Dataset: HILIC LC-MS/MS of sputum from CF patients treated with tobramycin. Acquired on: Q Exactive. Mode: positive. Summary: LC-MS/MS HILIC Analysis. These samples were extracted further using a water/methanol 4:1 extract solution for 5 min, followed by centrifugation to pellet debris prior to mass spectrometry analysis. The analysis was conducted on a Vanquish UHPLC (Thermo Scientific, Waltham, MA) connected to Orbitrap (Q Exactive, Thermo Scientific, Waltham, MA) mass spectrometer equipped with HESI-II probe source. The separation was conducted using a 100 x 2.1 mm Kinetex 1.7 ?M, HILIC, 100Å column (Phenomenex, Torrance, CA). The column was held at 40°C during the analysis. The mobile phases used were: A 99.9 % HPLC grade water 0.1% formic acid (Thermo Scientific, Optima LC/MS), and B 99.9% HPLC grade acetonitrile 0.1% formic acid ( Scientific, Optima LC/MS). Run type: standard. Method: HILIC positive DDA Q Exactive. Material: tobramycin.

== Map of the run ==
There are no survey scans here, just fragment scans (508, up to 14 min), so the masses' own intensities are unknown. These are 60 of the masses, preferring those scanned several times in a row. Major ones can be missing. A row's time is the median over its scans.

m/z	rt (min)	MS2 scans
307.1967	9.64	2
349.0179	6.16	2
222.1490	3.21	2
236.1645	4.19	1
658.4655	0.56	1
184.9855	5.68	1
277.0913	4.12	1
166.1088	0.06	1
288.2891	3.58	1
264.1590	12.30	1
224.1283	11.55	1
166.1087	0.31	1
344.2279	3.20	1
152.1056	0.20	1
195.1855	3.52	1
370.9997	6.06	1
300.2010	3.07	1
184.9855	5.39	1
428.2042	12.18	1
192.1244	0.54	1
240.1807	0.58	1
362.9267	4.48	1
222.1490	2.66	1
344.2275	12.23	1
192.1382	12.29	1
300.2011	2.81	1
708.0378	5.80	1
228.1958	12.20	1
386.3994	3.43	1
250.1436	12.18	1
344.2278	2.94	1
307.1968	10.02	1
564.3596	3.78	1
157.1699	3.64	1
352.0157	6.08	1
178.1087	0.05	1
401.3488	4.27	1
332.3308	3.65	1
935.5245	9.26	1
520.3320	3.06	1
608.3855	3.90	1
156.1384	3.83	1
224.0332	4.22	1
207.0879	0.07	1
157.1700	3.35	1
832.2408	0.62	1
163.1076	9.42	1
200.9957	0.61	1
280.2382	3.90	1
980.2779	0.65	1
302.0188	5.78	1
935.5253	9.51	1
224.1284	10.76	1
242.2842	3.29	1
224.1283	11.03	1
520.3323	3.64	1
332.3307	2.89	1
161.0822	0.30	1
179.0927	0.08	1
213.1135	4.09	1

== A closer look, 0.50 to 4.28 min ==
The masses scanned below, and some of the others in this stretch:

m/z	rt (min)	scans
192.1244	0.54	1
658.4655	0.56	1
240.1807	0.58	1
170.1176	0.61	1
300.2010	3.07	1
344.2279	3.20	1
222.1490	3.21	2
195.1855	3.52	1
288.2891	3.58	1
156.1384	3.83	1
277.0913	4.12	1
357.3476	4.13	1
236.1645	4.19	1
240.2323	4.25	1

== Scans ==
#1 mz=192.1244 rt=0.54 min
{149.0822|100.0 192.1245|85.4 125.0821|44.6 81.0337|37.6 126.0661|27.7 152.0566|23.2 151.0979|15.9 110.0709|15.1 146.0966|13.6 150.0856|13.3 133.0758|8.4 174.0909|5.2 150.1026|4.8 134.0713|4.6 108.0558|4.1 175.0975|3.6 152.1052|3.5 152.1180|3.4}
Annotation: Ion formula C9H14N5+; adduct and structure open.
Assigned peaks: 108.0558 C5H6N3+ (C4H8N2 lost); 110.0709 C5H8N3+ (C4H6N2 lost); 125.0821 C5H9N4+ (C4H5N lost); 133.0758 C8H9N2+ (CH5N3 lost); 134.0713 C7H8N3+ (C2H6N2 lost); 149.0822 C7H9N4+ (C2H5N lost); 150.1026 C8H12N3+ (CH2N2 lost); 151.0979 C7H11N4+ (C2H3N lost); 192.1245 C9H14N5+ (precursor)

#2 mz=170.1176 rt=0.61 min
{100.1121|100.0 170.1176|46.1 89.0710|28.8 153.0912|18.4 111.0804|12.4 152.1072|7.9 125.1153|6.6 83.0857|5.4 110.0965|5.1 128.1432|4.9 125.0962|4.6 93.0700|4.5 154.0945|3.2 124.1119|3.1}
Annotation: Ion formula C9H16NO2+; adduct and structure open.
Assigned peaks: 83.0857 C6H11+ (C3H5NO2 lost); 93.0700 C7H9+ (C2H7NO2 lost); 100.1121 C6H14N+ (C3H2O2 lost); 110.0965 C7H12N+ (C2H4O2 lost); 111.0804 C7H11O+ (C2H5NO lost); 125.0962 C8H13O+ (CH3NO lost); 152.1072 C9H14NO+ (H2O lost); 153.0912 C9H13O2+ (NH3 lost); 170.1176 C9H16NO2+ (precursor)

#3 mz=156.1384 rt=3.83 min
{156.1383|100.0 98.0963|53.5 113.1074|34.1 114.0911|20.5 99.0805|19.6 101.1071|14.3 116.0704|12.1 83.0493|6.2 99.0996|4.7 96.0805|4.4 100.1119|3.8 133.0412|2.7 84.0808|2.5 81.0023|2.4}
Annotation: Likely formula C9H17NO ([M+H]+, ion C9H18NO+).
Assigned peaks: 83.0493 C5H7O+ (C4H11N lost); 84.0808 C5H10N+ (C4H8O lost); 96.0805 C6H10N+ (C3H8O lost); 98.0963 C6H12N+ (C3H6O lost); 99.0805 C6H11O+ (C3H7N lost); 100.1119 C6H14N+ (C3H4O lost); 114.0911 C6H12NO+ (C3H6 lost); 156.1383 C9H18NO+ (precursor)

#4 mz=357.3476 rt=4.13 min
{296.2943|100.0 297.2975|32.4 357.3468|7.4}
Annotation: Ion formula C21H45N2O2+; adduct and structure open.
Assigned peaks: 296.2943 C19H38NO+ (C2H7NO lost); 357.3468 C21H45N2O2+ (precursor)
Structure candidates for C21H44N2O2 [M+H]+, most likely first: 0.11 3-(hexadecanoylamino)-N,N-dimethylpropan-1-amine oxide, CCCCCCCCCCCCCCCC(=O)NCCC[N+](C)(C)[O-]; 0.06 N-[3-(2-hydroxyethylamino)propyl]hexadecanamide, CCCCCCCCCCCCCCCC(=O)NCCCNCCO; 0.06 N-[2-(2-hydroxyethylamino)ethyl]heptadecanamide, CCCCCCCCCCCCCCCCC(=O)NCCNCCO; 0.77 other

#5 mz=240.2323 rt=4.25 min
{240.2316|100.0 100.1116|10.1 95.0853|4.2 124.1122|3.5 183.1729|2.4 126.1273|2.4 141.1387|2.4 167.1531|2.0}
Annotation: Ion formula C15H30NO+; adduct and structure open.
Assigned peaks: 95.0853 C7H11+; 100.1116 C6H14N+; 124.1122 C8H14N+; 126.1273 C8H16N+; 240.2316 C15H30NO+ (precursor)

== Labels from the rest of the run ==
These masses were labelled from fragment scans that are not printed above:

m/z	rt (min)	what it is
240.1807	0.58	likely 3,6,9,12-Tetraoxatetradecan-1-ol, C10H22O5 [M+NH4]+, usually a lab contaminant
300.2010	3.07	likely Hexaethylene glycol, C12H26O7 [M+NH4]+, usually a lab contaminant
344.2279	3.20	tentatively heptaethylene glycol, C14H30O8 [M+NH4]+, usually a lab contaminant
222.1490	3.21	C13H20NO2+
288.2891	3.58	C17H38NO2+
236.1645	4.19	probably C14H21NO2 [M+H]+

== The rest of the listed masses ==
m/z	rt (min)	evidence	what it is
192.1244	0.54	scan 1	C9H14N5+
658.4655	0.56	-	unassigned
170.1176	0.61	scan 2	C9H16NO2+
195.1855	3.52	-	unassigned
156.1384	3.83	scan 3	probably C9H17NO [M+H]+
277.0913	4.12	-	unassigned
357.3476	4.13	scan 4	C21H45N2O2+
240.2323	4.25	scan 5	C15H30NO+